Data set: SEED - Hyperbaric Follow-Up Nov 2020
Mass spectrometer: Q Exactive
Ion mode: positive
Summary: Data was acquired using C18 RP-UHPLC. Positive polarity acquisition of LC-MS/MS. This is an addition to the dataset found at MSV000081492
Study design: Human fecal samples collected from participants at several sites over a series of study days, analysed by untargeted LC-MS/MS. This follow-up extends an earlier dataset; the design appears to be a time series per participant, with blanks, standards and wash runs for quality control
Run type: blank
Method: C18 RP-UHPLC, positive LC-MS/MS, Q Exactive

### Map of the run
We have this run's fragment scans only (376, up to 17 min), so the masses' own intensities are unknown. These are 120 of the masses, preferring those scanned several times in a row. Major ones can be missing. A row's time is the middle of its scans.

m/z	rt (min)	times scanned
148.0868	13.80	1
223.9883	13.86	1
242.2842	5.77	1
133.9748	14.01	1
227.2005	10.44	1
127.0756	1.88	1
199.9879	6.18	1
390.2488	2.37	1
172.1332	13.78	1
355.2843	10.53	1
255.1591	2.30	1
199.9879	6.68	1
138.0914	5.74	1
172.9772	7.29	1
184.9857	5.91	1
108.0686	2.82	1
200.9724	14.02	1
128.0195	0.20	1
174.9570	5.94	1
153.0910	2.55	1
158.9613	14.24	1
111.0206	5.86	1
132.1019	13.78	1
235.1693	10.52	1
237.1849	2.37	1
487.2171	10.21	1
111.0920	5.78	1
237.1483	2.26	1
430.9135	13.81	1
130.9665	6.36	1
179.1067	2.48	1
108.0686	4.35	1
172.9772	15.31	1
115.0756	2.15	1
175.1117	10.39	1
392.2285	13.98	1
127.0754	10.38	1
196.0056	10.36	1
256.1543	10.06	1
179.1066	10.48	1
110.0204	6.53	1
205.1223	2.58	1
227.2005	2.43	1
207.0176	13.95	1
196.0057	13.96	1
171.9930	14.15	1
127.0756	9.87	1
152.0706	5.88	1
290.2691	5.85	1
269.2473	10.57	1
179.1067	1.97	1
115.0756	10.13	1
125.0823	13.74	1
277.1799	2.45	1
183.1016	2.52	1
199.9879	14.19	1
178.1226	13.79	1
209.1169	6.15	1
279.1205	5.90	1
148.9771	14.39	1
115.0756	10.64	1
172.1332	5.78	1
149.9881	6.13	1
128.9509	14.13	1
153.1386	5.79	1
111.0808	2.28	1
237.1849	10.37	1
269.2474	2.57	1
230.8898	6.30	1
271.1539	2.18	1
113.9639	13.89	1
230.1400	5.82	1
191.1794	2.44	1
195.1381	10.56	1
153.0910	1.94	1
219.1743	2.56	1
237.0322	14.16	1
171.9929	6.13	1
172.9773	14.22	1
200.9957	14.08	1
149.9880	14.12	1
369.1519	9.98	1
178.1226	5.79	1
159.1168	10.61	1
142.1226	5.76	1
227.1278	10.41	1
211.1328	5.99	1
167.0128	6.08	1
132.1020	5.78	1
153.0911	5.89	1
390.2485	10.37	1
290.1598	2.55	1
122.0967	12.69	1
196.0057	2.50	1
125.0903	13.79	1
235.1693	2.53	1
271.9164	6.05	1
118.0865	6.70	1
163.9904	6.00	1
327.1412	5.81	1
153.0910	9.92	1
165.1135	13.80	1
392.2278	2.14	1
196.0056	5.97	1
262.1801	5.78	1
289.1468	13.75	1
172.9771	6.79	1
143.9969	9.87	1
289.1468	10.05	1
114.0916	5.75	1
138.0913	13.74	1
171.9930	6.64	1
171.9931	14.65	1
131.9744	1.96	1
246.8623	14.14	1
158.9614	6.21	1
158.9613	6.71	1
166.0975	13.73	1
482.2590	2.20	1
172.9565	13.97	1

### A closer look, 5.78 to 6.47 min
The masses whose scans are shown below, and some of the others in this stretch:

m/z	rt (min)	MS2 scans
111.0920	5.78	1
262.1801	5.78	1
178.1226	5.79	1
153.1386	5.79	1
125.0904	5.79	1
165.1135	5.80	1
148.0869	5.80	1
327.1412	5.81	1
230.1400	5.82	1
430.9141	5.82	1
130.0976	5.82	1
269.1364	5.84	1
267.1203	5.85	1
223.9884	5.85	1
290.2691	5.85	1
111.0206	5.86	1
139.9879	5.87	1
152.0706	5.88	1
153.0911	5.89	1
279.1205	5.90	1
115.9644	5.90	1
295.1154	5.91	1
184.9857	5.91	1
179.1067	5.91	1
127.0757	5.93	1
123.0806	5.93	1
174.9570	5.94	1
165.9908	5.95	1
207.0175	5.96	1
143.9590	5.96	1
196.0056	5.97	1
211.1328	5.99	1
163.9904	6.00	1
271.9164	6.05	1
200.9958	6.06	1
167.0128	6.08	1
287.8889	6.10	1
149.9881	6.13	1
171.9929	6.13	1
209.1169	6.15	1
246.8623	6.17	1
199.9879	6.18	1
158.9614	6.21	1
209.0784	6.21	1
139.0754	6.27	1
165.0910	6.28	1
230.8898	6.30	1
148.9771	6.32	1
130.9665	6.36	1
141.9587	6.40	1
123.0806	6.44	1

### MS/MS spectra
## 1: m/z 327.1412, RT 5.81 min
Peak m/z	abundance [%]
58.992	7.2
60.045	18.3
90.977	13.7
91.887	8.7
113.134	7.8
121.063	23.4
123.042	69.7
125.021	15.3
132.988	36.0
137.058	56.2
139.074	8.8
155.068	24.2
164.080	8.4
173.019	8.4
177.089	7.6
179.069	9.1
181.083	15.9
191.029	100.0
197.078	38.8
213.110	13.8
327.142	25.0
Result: Tentative composition C14H24NaO7+. This spectrum alone may not be enough to confirm it.
Peak formulas, by exact mass: m/z 113.134 C8H17+; m/z 121.063 C6H10NaO+; m/z 123.042 C5H8NaO2+; m/z 125.021 C4H6NaO3+; m/z 137.058 C6H10NaO2+; m/z 139.074 C6H12NaO2+; m/z 155.068 C6H12NaO3+; m/z 177.089 C9H14NaO2+; m/z 179.069 C8H12NaO3+; m/z 181.083 C8H14NaO3+; m/z 213.110 C9H18NaO4+; m/z 327.142 C14H24NaO7+ (precursor)

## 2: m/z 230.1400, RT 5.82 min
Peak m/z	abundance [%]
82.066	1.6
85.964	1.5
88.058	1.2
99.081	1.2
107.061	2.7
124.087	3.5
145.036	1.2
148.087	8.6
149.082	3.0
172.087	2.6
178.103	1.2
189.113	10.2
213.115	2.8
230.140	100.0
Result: Composition C12H16N5+; not identified further.
Peak formulas, by exact mass: m/z 82.066 C5H8N+; m/z 107.061 C6H7N2+; m/z 124.087 C6H10N3+; m/z 148.087 C8H10N3+ (C4H6N2 lost); m/z 149.082 C7H9N4+ (C5H7N lost); m/z 172.087 C10H10N3+ (C2H6N2 lost); m/z 189.113 C10H13N4+ (C2H3N lost); m/z 213.115 C12H13N4+ (NH3 lost); m/z 230.140 C12H16N5+ (precursor)

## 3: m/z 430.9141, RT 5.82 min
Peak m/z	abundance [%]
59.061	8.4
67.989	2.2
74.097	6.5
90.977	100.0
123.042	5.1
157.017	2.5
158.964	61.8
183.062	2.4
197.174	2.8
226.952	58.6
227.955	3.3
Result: Reads as salt cluster ion.

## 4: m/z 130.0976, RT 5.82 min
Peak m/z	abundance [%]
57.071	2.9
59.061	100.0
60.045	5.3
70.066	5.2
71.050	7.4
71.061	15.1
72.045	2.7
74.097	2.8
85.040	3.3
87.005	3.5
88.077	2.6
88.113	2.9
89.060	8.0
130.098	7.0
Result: C5H12N3O+; most likely C5H11N3O as [M+H]+. No structure assigned.
Peak formulas, by exact mass: m/z 59.061 C2H7N2+ (C3H5NO lost); m/z 60.045 C2H6NO+ (C3H6N2 lost); m/z 70.066 C4H8N+ (CH4N2O lost); m/z 71.050 C4H7O+ (CH5N3 lost); m/z 71.061 C3H7N2+ (C2H5NO lost); m/z 130.098 C5H12N3O+ (precursor)

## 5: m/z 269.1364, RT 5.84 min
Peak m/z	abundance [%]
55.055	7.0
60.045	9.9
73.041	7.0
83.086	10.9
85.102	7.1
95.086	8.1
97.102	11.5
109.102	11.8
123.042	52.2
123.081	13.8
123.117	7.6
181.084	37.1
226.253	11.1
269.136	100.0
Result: Tentative composition C12H22NaO5+. This spectrum alone may not be enough to confirm it.
Peak formulas, by exact mass: m/z 55.055 C4H7+; m/z 83.086 C6H11+; m/z 85.102 C6H13+; m/z 95.086 C7H11+; m/z 97.102 C7H13+; m/z 109.102 C8H13+; m/z 123.042 C5H8NaO2+; m/z 123.081 C8H11O+; m/z 123.117 C9H15+; m/z 181.084 C8H14NaO3+ (C4H8O2 lost); m/z 269.136 C12H22NaO5+ (precursor)

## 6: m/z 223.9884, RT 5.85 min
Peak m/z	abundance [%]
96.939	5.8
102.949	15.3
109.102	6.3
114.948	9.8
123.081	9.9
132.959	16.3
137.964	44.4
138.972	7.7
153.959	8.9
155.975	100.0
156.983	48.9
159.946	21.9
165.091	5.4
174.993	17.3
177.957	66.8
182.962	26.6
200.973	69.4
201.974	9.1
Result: Reads as inorganic or metal-containing ion.

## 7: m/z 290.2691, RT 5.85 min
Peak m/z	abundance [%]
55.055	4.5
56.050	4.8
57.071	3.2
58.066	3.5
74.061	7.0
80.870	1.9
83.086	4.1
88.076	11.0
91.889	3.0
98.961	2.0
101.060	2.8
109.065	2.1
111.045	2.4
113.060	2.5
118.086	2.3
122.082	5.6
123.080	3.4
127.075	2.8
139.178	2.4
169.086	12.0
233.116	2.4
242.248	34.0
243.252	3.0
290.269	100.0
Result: C16H36NO3+; most likely C16H35NO3 as [M+H]+. No structure assigned.
Peak formulas, by exact mass: m/z 55.055 C4H7+; m/z 56.050 C3H6N+; m/z 57.071 C4H9+; m/z 58.066 C3H8N+; m/z 74.061 C3H8NO+; m/z 83.086 C6H11+; m/z 88.076 C4H10NO+; m/z 101.060 C5H9O2+; m/z 109.065 C7H9O+; m/z 113.060 C6H9O2+; m/z 118.086 C5H12NO2+; m/z 122.082 C4H12NO3+; m/z 123.080 C8H11O+; m/z 127.075 C7H11O2+; m/z 242.248 C15H32NO+ (CH4O2 lost); m/z 290.269 C16H36NO3+ (precursor)
Ranked candidates for C16H35NO3 [M+H]+: 10% N,N-bis(2-hydroxyethyl)dodecan-1-amine oxide, CCCCCCCCCCCC[N+]([O-])(CCO)CCO; 90% other

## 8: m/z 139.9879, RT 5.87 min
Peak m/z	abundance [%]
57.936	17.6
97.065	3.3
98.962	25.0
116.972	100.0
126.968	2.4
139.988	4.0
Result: Reads as nickel adduct ion (NiC4H6N2+).

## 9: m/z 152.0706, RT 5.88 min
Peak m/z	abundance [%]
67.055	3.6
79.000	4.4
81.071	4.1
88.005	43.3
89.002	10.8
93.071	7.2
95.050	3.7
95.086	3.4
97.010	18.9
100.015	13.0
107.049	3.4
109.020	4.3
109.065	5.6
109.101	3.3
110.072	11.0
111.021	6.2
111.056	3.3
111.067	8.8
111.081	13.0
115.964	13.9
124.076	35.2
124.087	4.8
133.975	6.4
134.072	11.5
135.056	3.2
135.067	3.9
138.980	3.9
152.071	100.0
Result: Composition C8H10NO2+; not identified further. This scan alone may not settle the call.

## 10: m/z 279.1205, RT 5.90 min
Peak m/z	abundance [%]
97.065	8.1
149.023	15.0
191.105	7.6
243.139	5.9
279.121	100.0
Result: Tentative composition C13H20NaO5+.
Peak formulas, by exact mass: m/z 97.065 C6H9O+; m/z 149.023 C8H5O3+; m/z 191.105 C10H16NaO2+ (C3H4O3 lost); m/z 279.121 C13H20NaO5+ (precursor)
Ranked candidates for C13H20O5 [M+Na]+: 8% O=C(O)C1=CC(C2CC2)CC(OCCCCO)O1; 5% CCOC(=O)CCC1(C(=O)OCC)CCCC1=O; 87% other

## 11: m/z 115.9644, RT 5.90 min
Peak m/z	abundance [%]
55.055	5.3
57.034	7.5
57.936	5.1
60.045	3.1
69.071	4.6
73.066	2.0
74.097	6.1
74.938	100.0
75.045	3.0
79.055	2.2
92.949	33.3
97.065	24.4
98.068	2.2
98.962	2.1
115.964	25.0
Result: Reads as inorganic or metal-containing ion. This scan alone may not settle the call.

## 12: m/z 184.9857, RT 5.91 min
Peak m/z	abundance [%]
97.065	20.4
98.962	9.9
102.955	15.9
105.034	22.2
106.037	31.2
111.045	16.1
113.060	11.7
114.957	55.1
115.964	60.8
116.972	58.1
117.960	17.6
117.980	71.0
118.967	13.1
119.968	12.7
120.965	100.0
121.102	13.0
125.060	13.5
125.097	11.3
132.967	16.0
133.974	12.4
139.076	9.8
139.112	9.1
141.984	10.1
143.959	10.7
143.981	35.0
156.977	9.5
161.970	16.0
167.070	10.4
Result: Reads as inorganic or metal-containing ion. This scan alone may not settle the call.

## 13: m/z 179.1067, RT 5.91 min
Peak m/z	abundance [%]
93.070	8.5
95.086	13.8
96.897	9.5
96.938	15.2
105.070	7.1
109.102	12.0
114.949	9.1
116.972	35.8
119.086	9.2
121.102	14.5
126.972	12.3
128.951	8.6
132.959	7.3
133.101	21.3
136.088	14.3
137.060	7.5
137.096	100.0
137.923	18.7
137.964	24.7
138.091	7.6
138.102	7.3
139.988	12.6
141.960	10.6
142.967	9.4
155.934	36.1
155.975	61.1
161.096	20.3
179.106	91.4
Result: C11H15O2+; most likely C11H14O2 as [M+H]+. No structure assigned.

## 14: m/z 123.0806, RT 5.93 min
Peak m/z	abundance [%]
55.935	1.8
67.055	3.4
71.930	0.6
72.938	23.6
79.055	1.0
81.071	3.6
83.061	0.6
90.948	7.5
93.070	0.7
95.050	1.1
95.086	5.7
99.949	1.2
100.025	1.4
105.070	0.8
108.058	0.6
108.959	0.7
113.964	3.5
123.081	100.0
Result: C8H11O+; most likely C8H10O as [M+H]+. No structure assigned.

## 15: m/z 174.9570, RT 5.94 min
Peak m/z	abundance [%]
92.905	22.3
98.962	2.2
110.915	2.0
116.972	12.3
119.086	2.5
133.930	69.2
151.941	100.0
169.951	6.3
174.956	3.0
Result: Reads as inorganic or metal-containing ion.

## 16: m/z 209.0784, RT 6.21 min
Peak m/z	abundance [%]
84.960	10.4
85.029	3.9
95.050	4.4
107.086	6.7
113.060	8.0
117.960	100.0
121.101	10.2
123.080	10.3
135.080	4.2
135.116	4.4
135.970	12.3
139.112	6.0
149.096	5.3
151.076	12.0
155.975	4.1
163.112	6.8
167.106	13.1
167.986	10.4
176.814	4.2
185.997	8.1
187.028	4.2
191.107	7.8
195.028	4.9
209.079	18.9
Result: Tentative composition C9H14NaO4+. May be an in-source fragment. Much of the strong signal is not assigned to this ion.

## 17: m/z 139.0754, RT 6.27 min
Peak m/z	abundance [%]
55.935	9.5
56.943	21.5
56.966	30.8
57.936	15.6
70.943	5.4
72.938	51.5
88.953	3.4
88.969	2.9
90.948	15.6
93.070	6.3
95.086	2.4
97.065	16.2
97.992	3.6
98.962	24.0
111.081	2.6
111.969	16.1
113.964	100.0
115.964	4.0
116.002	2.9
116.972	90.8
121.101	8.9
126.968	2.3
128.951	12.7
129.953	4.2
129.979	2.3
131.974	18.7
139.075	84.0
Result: C8H11O2+; most likely C8H10O2 as [M+H]+. No structure assigned. Much of the strong signal is not assigned to this ion.

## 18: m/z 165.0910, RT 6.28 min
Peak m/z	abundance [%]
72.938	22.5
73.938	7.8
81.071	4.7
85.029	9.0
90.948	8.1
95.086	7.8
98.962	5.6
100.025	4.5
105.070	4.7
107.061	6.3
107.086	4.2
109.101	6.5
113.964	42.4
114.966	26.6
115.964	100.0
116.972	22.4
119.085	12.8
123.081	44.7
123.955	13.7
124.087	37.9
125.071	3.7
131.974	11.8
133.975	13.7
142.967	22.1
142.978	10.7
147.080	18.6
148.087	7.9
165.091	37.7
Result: C10H13O2+; most likely C10H12O2 as [M+H]+. No structure assigned. Much of the strong signal is not assigned to this ion.

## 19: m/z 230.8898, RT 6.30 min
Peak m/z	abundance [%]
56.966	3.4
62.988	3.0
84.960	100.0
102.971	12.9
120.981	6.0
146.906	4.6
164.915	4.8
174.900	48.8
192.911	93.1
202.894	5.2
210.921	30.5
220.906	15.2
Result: Reads as inorganic or metal-containing ion.

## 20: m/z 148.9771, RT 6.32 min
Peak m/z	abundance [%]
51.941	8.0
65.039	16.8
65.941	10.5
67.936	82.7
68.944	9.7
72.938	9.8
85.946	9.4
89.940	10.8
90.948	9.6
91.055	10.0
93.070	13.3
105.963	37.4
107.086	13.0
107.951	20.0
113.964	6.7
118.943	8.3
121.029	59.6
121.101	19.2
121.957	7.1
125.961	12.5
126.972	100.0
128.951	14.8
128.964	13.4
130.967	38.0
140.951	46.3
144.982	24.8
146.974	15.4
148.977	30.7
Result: Reads as inorganic or metal-containing ion.

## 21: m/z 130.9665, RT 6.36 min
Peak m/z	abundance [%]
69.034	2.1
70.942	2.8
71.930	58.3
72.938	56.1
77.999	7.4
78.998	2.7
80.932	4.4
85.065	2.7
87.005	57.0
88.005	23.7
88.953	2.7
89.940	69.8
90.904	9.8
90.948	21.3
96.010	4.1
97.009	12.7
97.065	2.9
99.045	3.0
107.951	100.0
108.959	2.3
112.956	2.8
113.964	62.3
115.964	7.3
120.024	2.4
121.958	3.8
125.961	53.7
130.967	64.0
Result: Reads as inorganic or metal-containing ion.

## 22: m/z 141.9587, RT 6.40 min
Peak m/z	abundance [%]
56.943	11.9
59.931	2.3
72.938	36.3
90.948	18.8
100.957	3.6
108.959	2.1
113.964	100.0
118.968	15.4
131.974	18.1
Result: Reads as inorganic or metal-containing ion.

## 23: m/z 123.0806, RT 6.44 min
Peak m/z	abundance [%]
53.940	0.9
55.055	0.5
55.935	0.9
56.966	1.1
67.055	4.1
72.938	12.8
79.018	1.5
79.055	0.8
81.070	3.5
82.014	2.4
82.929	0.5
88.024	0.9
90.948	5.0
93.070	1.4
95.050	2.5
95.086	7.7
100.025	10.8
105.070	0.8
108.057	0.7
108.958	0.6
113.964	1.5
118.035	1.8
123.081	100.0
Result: Composition C8H11O+; not identified further. This scan alone may not settle the call.

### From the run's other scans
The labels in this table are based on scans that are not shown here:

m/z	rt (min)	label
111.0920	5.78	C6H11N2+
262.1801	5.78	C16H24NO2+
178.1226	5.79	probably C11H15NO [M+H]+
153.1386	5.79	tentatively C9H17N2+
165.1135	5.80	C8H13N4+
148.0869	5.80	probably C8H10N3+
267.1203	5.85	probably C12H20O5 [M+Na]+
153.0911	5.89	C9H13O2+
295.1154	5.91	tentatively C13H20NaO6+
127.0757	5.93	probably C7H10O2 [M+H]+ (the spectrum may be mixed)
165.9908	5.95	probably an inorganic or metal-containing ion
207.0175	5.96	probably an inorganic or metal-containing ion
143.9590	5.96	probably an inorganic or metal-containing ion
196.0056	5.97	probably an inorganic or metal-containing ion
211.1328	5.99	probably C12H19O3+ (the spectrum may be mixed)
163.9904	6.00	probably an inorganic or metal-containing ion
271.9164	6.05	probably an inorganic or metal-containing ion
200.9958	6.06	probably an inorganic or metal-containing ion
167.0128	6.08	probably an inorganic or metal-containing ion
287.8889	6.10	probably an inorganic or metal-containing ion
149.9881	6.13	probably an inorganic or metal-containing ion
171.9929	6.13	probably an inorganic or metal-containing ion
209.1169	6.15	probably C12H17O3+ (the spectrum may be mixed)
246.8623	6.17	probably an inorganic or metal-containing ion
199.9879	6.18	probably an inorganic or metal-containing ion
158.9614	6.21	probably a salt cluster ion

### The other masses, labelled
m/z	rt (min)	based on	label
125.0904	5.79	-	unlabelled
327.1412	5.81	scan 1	tentatively C14H24NaO7+
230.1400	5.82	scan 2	C12H16N5+
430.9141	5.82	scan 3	probably a salt cluster ion
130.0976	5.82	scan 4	probably C5H11N3O [M+H]+
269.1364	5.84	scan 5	tentatively C12H22NaO5+
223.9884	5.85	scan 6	probably an inorganic or metal-containing ion
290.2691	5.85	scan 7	probably C16H35NO3 [M+H]+
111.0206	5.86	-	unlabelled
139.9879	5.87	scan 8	probably a nickel adduct ion
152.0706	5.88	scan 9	probably C8H10NO2+
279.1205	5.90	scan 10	tentatively C13H20NaO5+
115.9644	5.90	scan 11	probably an inorganic or metal-containing ion
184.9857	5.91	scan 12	probably an inorganic or metal-containing ion
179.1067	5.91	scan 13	probably C11H14O2 [M+H]+
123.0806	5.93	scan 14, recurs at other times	probably C8H10O [M+H]+ (perhaps background, or a peak's tail)
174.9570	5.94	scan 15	probably an inorganic or metal-containing ion
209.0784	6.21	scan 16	tentatively C9H14NaO4+ (the spectrum may be mixed)
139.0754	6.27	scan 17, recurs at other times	probably C8H10O2 [M+H]+ (the spectrum may be mixed) (perhaps background, or a peak's tail)
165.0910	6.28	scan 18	probably C10H12O2 [M+H]+ (the spectrum may be mixed)
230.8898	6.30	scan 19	probably an inorganic or metal-containing ion
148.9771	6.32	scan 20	probably an inorganic or metal-containing ion
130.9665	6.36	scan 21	probably an inorganic or metal-containing ion
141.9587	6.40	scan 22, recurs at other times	probably an inorganic or metal-containing ion (perhaps background, or a peak's tail)
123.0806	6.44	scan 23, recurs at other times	probably C8H11O+ (perhaps background, or a peak's tail)